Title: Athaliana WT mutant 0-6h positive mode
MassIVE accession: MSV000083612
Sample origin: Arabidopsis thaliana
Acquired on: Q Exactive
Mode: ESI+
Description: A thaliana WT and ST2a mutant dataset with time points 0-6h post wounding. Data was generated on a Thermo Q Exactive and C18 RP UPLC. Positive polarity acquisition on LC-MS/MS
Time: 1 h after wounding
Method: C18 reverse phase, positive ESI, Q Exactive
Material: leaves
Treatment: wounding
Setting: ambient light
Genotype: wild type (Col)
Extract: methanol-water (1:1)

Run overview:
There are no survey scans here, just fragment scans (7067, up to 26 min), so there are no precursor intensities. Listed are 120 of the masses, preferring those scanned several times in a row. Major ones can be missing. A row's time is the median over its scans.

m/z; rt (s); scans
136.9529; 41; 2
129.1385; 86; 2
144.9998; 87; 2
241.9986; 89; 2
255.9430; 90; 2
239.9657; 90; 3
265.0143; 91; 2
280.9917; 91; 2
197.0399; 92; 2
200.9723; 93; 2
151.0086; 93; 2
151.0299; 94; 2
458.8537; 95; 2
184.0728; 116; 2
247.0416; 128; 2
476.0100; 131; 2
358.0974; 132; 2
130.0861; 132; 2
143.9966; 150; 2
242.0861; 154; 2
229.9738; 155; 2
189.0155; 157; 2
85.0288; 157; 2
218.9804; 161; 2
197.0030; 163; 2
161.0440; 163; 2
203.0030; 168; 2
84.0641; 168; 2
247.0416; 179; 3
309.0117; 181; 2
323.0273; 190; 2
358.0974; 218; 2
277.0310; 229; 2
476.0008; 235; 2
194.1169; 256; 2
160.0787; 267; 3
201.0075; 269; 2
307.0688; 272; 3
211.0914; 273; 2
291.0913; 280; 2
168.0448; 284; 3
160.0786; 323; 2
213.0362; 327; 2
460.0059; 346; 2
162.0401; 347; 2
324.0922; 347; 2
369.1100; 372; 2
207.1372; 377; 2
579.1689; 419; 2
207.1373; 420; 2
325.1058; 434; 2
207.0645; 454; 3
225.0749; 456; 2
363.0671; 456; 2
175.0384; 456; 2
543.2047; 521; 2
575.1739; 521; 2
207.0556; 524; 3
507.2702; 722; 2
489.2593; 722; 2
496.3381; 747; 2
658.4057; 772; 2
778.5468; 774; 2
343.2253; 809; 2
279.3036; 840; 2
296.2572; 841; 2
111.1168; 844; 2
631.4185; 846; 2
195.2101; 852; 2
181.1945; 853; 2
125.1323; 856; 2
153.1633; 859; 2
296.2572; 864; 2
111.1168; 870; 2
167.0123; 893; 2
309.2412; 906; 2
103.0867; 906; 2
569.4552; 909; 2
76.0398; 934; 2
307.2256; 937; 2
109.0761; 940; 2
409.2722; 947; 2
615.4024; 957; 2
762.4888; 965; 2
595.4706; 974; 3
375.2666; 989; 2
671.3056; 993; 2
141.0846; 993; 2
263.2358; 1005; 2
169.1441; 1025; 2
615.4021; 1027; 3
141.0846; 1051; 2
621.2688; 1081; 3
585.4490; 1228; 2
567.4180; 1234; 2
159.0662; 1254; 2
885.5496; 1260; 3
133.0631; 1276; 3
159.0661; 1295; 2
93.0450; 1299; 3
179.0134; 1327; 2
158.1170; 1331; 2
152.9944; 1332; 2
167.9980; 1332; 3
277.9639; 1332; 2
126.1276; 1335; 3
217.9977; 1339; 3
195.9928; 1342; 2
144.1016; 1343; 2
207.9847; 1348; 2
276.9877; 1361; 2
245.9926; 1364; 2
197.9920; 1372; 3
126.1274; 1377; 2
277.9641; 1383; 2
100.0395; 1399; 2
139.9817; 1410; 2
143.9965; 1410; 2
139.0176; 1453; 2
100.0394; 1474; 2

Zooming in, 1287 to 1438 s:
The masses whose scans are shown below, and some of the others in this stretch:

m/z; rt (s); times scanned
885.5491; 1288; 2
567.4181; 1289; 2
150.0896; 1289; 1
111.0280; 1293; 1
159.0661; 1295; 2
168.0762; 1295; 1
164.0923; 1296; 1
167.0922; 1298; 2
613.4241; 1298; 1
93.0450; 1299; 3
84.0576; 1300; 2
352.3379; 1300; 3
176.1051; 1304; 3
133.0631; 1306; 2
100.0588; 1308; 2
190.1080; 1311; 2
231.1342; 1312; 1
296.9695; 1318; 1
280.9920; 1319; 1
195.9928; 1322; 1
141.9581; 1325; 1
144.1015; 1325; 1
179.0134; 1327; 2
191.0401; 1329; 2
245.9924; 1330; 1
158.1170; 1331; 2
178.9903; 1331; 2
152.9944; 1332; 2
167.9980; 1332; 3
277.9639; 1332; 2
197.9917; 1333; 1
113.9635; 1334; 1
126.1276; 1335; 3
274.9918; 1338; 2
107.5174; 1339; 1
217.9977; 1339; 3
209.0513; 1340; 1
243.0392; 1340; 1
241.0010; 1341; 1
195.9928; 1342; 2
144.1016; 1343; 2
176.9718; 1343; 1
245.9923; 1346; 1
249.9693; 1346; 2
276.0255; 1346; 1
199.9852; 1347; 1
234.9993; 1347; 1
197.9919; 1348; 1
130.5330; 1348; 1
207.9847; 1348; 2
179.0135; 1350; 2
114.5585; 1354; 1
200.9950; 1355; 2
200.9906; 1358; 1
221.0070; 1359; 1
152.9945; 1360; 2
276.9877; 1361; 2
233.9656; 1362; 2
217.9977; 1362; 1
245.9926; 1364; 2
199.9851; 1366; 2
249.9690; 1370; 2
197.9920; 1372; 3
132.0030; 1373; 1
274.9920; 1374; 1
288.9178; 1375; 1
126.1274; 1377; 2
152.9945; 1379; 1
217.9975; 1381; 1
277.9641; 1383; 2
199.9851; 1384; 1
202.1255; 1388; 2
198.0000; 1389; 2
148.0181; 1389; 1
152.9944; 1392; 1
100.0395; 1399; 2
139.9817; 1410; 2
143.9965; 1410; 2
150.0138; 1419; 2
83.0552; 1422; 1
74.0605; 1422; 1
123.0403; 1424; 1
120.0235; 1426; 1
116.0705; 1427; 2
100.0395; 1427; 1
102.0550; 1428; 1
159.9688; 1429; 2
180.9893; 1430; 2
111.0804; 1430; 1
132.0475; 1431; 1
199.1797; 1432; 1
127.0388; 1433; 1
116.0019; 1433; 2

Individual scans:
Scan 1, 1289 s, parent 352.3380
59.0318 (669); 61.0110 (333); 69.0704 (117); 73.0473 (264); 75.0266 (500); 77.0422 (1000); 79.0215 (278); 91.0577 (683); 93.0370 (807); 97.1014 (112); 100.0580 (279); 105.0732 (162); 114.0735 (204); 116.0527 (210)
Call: Fragments with one fitting formula: 97.1014 C7H13+, 69.0704 C5H9+. Formula: undetermined. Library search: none.

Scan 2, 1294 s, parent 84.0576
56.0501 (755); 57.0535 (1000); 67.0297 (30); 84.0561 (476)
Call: Likely formula C3H5N3 ([M+H]+, ion C3H6N3+).

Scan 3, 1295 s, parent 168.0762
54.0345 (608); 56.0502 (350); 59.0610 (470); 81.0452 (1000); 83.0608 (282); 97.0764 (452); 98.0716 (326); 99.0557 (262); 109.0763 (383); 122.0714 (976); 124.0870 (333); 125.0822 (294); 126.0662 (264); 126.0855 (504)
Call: Likely formula C7H9N3O2 ([M+H]+, ion C7H10N3O2+).
Peak assignments:
- 126.0662 C5H8N3O+ (C2H2O lost)
- 124.0870 C6H10N3+ (CO2 lost)
- 122.0714 C6H8N3+ (CH2O2 lost)
- 109.0763 C6H9N2+ (CHNO2 lost)
- 99.0557 C4H7N2O+ (C3H3NO lost)
- 98.0716 C4H8N3+ (C3H2O2 lost)
- 97.0764 C5H9N2+ (C2HNO2 lost)
- 83.0608 C4H7N2+ (C3H3NO2 lost)
- 81.0452 C4H5N2+ (C3H5NO2 lost)
- 59.0610 C2H7N2+
- 56.0502 C3H6N+
- 54.0345 C3H4N+
Ranked candidates for C7H9N3O2 [M+H]+:
- 2-(4-amino-2-methylpyrimidin-5-yl)acetic acid, Cc1ncc(CC(=O)O)c(N)n1 (0.17)
- Spinacine, O=C(O)C1Cc2[nH]cnc2CN1 (0.05)
- something else (0.78)

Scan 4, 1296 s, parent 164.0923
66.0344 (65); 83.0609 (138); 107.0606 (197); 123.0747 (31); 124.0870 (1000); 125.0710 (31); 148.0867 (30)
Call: Likely formula C7H9N5 ([M+H]+, ion C7H10N5+). This scan alone may not settle the call.
Peak assignments:
- 124.0870 C6H10N3+ (CN2 lost)
- 107.0606 C6H7N2+ (CH3N3 lost)
- 83.0609 C4H7N2+ (C3H3N3 lost)
- 66.0344 C4H4N+ (C3H6N4 lost)

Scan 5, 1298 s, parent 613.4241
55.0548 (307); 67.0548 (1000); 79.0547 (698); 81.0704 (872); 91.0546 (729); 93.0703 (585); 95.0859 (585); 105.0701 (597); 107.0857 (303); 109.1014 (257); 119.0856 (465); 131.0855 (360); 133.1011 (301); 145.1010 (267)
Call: Tentative composition C41H57O4+. This scan alone may not settle the call.
Peak assignments:
- 145.1010 C11H13+
- 133.1011 C10H13+
- 131.0855 C10H11+
- 119.0856 C9H11+
- 109.1014 C8H13+
- 107.0857 C8H11+
- 105.0701 C8H9+
- 95.0859 C7H11+
- 93.0703 C7H9+
- 91.0546 C7H7+
- 81.0704 C6H9+
- 79.0547 C6H7+
- 67.0548 C5H7+
- 55.0548 C4H7+

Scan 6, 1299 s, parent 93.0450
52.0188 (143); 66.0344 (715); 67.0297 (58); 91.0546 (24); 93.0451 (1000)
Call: Likely formula C5H4N2 ([M+H]+, ion C5H5N2+).
Peak assignments:
- 93.0451 C5H5N2+ (precursor)
- 67.0297 C3H3N2+ (C2H2 lost)
- 66.0344 C4H4N+ (HCN lost)
- 52.0188 C3H2N+ (C2H3N lost)

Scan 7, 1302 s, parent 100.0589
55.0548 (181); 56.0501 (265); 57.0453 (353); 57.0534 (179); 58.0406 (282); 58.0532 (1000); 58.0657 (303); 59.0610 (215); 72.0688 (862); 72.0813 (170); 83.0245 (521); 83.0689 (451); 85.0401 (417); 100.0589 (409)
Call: Mass differences fit HNCO to 57.0534. Formula: undetermined. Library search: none.

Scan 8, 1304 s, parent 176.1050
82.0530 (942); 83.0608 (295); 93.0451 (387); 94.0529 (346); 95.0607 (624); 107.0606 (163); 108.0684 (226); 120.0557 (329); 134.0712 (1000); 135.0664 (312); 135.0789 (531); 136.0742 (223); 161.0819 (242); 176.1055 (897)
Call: Fragments with one fitting formula: 134.0712 C7H8N3+, 120.0557 C6H6N3+, 107.0606 C6H7N2+, 83.0608 C4H7N2+. Formula: undetermined. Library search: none.

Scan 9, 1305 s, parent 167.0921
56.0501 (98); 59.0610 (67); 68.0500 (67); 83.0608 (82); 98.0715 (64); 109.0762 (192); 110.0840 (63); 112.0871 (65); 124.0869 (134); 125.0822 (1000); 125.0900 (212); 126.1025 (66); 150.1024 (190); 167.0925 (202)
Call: Likely formula C7H10N4O ([M+H]+, ion C7H11N4O+). Class: Organonitrogen compounds.
Peak assignments:
- 167.0925 C7H11N4O+ (precursor)
- 125.0822 C5H9N4+ (C2H2O lost)
- 124.0869 C6H10N3+ (HNCO lost)
- 112.0871 C5H10N3+ (C2HNO lost)
- 109.0762 C6H9N2+ (CH2N2O lost)
- 98.0715 C4H8N3+ (C3H3NO lost)
- 83.0608 C4H7N2+ (C3H4N2O lost)
- 68.0500 C4H6N+ (C3H5N3O lost)
- 59.0610 C2H7N2+
- 56.0501 C3H6N+
Ranked candidates for C7H10N4O [M+H]+:
- CC(=O)Nc1nc(C)nc(C)n1 (in silico) (0.09)
- CC(=O)Nc1nnc(C)c(C)n1 (in silico) (0.05)
- N-(4-amino-2-methylpyrimidin-5-yl)acetamide, CC(=O)Nc1cnc(C)nc1N (0.04)
- something else (0.82)

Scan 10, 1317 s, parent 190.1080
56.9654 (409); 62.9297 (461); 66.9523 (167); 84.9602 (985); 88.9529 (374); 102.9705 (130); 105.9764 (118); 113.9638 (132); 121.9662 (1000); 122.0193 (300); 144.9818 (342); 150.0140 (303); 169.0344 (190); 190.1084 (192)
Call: Tentative composition C9H12N5+. This scan alone may not settle the call. Much of the strong signal is not assigned to this ion.

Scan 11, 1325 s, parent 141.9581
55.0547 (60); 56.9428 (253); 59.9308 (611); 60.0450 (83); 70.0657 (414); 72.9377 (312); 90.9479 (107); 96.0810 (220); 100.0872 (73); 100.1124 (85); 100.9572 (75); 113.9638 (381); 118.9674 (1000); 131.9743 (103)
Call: Reads as inorganic or metal-containing ion.

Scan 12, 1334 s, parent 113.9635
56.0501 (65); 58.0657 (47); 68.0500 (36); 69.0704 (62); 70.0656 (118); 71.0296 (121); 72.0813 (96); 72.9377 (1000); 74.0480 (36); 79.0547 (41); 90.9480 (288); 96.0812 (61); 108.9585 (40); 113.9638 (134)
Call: Reads as iron adduct ion (FeC2H4NO+).

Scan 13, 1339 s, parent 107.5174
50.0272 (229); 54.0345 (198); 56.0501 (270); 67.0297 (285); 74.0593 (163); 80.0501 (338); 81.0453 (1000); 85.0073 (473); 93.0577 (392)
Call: Formula: undetermined. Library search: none.

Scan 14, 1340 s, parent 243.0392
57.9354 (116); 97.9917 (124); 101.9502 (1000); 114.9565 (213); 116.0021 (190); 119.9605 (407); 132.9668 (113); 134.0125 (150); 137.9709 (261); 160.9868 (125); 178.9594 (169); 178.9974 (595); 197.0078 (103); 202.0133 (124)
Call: Reads as inorganic or metal-containing ion.

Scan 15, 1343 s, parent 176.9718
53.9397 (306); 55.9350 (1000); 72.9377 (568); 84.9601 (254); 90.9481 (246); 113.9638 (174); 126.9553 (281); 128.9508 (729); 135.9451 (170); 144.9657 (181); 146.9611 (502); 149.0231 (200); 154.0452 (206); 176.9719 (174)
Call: Reads as inorganic or metal-containing ion.

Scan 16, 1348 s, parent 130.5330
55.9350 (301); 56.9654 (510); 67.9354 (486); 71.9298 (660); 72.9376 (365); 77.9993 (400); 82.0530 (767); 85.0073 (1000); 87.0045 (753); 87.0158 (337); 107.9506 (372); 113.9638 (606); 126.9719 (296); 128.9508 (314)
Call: Formula: undetermined. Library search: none.

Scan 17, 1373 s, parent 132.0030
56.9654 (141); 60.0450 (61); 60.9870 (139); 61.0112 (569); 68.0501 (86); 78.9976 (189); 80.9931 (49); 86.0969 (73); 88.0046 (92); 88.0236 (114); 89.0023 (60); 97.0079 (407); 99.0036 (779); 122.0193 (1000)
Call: Formula: undetermined. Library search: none.

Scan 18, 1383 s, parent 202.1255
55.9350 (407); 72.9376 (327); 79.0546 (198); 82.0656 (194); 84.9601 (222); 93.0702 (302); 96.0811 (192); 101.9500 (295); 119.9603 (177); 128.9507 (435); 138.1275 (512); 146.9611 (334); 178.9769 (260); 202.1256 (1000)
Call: The ion is C10H20NOS+. This scan alone may not settle the call.

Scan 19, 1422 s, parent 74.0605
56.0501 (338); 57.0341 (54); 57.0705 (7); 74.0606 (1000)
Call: Tentative composition C3H8NO+.
Peak assignments:
- 74.0606 C3H8NO+ (precursor)
- 57.0341 C3H5O+ (NH3 lost)
- 56.0501 C3H6N+ (H2O lost)
Ranked candidates for C3H7NO [M+H]+:
- 2-aminoprop-2-en-1-ol, C=C(N)CO (0.15)
- N-Methylacetamide, CNC(C)=O (0.11)
- Propanamide, CCC(N)=O (0.09)
- 3-aminoprop-2-en-1-ol, NC=CCO (0.08)
- Aminoacetone, CC(=O)CN (0.07)
- something else (0.50)

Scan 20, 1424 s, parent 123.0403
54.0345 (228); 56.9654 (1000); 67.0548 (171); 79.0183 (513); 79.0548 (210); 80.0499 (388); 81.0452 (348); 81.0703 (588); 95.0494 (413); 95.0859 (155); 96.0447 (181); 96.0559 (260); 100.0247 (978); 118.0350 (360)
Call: Reads as magnesium adduct ion (MgC4H7N2O+). This scan alone may not settle the call.

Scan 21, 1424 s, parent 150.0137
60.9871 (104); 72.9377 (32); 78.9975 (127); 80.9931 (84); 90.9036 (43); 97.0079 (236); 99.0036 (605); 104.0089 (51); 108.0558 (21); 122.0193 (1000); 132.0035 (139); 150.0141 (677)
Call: Mass differences fit H2O to 132.0035, CO to 122.0193. Formula: undetermined. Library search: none.

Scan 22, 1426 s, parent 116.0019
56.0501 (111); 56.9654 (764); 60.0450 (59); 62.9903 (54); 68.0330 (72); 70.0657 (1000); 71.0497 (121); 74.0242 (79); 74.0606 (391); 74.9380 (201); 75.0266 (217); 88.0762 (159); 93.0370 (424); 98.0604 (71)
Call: Formula: undetermined. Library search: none.

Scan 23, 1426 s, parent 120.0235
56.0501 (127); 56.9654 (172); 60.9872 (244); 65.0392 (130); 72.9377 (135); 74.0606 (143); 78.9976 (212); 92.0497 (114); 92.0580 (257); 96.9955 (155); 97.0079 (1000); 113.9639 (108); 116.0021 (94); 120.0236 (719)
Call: Fragments with one fitting formula: 56.0501 C3H6N+. Formula: undetermined. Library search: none.

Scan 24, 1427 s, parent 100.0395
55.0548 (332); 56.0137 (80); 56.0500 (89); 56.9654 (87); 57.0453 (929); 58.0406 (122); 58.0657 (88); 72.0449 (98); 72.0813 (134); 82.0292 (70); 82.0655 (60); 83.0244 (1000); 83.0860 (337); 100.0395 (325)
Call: Tentative composition C4H6NO2+. The call may need more than this one scan. Much of the strong signal is not assigned to this ion.

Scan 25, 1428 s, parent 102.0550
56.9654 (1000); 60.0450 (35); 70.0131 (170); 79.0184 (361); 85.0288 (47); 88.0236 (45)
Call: Tentative composition C4H8NO2+. Much of the strong signal is not assigned to this ion.

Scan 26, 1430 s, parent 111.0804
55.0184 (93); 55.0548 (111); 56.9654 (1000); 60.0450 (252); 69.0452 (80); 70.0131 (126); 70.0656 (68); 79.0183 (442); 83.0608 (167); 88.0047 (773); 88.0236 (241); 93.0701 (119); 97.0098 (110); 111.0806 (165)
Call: Tentative composition C7H11O+. Much of the strong signal is not assigned to this ion.

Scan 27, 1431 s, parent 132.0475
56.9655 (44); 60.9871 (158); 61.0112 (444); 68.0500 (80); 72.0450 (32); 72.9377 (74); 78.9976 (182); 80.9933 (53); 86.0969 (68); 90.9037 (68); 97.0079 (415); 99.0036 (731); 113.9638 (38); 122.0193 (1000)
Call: Tentative composition C5H10NOS+. Much of the strong signal is not assigned to this ion.

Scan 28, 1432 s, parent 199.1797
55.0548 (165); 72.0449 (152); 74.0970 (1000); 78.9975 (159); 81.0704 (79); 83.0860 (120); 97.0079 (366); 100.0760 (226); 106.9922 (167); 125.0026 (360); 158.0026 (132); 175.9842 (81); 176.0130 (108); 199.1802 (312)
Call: Likely formula C11H22N2O ([M+H]+, ion C11H23N2O+).
Peak assignments:
- 199.1802 C11H23N2O+ (precursor)
- 100.0760 C5H10NO+ (C6H13N lost)
- 83.0860 C6H11+
- 81.0704 C6H9+
- 74.0970 C4H12N+
- 72.0449 C3H6NO+
- 55.0548 C4H7+
Ranked candidates for C11H22N2O [M+H]+:
- 3-cyclohexyl-1,1-diethylurea, CCN(CC)C(=O)NC1CCCCC1 (0.18)
- something else (0.82)

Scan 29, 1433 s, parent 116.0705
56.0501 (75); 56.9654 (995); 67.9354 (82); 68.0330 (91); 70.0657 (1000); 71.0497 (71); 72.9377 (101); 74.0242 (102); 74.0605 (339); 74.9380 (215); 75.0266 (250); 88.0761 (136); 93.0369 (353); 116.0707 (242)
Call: Likely formula C5H9NO2 ([M+H]+, ion C5H10NO2+).

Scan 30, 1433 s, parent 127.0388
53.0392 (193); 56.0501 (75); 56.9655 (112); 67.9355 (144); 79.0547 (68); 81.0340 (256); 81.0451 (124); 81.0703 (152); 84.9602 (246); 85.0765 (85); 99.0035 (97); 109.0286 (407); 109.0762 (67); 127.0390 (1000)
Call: The ion is C6H7O3+.

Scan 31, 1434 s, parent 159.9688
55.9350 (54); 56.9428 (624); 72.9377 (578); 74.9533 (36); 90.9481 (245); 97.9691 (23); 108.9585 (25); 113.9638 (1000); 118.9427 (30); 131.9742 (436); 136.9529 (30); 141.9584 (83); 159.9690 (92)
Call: Reads as inorganic or metal-containing ion.

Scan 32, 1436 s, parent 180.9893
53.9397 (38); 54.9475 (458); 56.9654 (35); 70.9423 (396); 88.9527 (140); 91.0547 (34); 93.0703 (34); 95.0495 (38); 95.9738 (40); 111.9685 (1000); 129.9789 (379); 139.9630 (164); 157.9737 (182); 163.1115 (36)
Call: Reads as inorganic or metal-containing ion. This scan alone may not settle the call.

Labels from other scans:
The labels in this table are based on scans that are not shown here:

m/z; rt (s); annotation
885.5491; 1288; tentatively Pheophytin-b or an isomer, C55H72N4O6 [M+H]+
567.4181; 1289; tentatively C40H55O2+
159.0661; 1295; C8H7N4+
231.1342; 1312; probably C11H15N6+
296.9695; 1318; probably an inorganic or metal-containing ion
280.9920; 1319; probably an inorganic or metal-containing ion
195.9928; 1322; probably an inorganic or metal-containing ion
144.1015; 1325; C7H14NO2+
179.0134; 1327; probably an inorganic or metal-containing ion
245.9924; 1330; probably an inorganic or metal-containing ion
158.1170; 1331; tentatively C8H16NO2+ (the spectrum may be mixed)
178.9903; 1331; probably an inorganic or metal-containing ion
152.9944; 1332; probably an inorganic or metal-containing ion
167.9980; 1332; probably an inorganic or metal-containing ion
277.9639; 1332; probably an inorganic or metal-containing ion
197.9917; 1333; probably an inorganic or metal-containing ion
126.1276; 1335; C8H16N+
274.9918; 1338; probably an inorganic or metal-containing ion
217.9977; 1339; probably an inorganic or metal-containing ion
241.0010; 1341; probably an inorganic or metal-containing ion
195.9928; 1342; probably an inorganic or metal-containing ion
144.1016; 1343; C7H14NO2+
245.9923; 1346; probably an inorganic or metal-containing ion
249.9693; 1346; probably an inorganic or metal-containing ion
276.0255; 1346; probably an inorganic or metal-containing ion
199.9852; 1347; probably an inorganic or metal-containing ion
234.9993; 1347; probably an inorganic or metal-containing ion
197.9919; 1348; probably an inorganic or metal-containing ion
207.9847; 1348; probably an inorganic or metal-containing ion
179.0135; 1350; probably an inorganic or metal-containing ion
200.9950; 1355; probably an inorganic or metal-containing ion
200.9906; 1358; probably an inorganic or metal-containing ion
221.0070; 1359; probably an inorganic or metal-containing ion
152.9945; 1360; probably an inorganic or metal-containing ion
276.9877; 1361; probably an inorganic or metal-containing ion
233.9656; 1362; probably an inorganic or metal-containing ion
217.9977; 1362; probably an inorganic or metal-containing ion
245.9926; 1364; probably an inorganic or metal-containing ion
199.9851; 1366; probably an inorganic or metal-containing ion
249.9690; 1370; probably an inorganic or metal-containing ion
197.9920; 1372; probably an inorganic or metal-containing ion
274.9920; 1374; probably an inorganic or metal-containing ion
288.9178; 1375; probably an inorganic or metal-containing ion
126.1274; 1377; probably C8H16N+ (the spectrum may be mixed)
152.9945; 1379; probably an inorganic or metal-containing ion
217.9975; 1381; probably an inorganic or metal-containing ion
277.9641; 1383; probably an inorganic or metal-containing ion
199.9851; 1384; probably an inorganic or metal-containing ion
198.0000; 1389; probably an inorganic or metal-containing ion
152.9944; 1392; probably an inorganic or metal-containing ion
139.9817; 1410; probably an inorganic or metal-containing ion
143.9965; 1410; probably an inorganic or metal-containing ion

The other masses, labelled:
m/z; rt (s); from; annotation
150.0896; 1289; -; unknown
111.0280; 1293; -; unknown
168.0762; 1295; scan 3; probably C7H9N3O2 [M+H]+
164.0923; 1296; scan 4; probably C7H9N5 [M+H]+
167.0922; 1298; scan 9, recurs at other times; probably C7H10N4O [M+H]+ (perhaps background, or a peak's tail)
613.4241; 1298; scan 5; tentatively C41H57O4+
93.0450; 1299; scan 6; probably C5H4N2 [M+H]+
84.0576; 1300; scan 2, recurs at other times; probably C3H5N3 [M+H]+ (perhaps background, or a peak's tail)
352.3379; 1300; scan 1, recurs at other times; unknown (perhaps background, or a peak's tail)
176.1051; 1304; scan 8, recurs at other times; unknown (perhaps background, or a peak's tail)
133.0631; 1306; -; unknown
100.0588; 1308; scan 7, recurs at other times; unknown (perhaps background, or a peak's tail)
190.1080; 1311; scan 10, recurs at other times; tentatively C9H12N5+ (the spectrum may be mixed) (perhaps background, or a peak's tail)
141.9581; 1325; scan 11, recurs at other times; probably an inorganic or metal-containing ion (perhaps background, or a peak's tail)
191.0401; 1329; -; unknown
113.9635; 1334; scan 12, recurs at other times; probably an iron adduct ion (perhaps background, or a peak's tail)
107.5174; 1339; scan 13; unknown
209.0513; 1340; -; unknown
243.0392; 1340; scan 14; probably an inorganic or metal-containing ion
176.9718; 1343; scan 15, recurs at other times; probably an inorganic or metal-containing ion (perhaps background, or a peak's tail)
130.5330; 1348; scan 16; unknown
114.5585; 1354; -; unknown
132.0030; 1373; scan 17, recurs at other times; unknown (perhaps background, or a peak's tail)
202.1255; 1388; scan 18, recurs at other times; probably C10H20NOS+ (perhaps background, or a peak's tail)
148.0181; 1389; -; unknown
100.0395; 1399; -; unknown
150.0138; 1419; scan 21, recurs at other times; unknown (perhaps background, or a peak's tail)
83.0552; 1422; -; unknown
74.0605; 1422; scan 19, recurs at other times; tentatively C3H8NO+ (perhaps background, or a peak's tail)
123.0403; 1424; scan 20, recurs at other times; probably a magnesium adduct ion (perhaps background, or a peak's tail)
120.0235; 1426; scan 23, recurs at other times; unknown (perhaps background, or a peak's tail)
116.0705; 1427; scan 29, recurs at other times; probably C5H9NO2 [M+H]+ (perhaps background, or a peak's tail)
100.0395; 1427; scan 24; tentatively C4H6NO2+ (the spectrum may be mixed)
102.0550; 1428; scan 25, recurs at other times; tentatively C4H8NO2+ (the spectrum may be mixed) (perhaps background, or a peak's tail)
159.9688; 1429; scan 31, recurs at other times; probably an inorganic or metal-containing ion (perhaps background, or a peak's tail)
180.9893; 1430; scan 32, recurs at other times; probably an inorganic or metal-containing ion (perhaps background, or a peak's tail)
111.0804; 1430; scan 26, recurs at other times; tentatively C7H11O+ (the spectrum may be mixed) (perhaps background, or a peak's tail)
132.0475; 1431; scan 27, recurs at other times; tentatively C5H10NOS+ (the spectrum may be mixed) (perhaps background, or a peak's tail)
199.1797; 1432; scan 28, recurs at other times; probably C11H22N2O [M+H]+ (perhaps background, or a peak's tail)
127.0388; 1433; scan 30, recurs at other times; probably C6H7O3+ (perhaps background, or a peak's tail)
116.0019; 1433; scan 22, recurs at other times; unknown (perhaps background, or a peak's tail)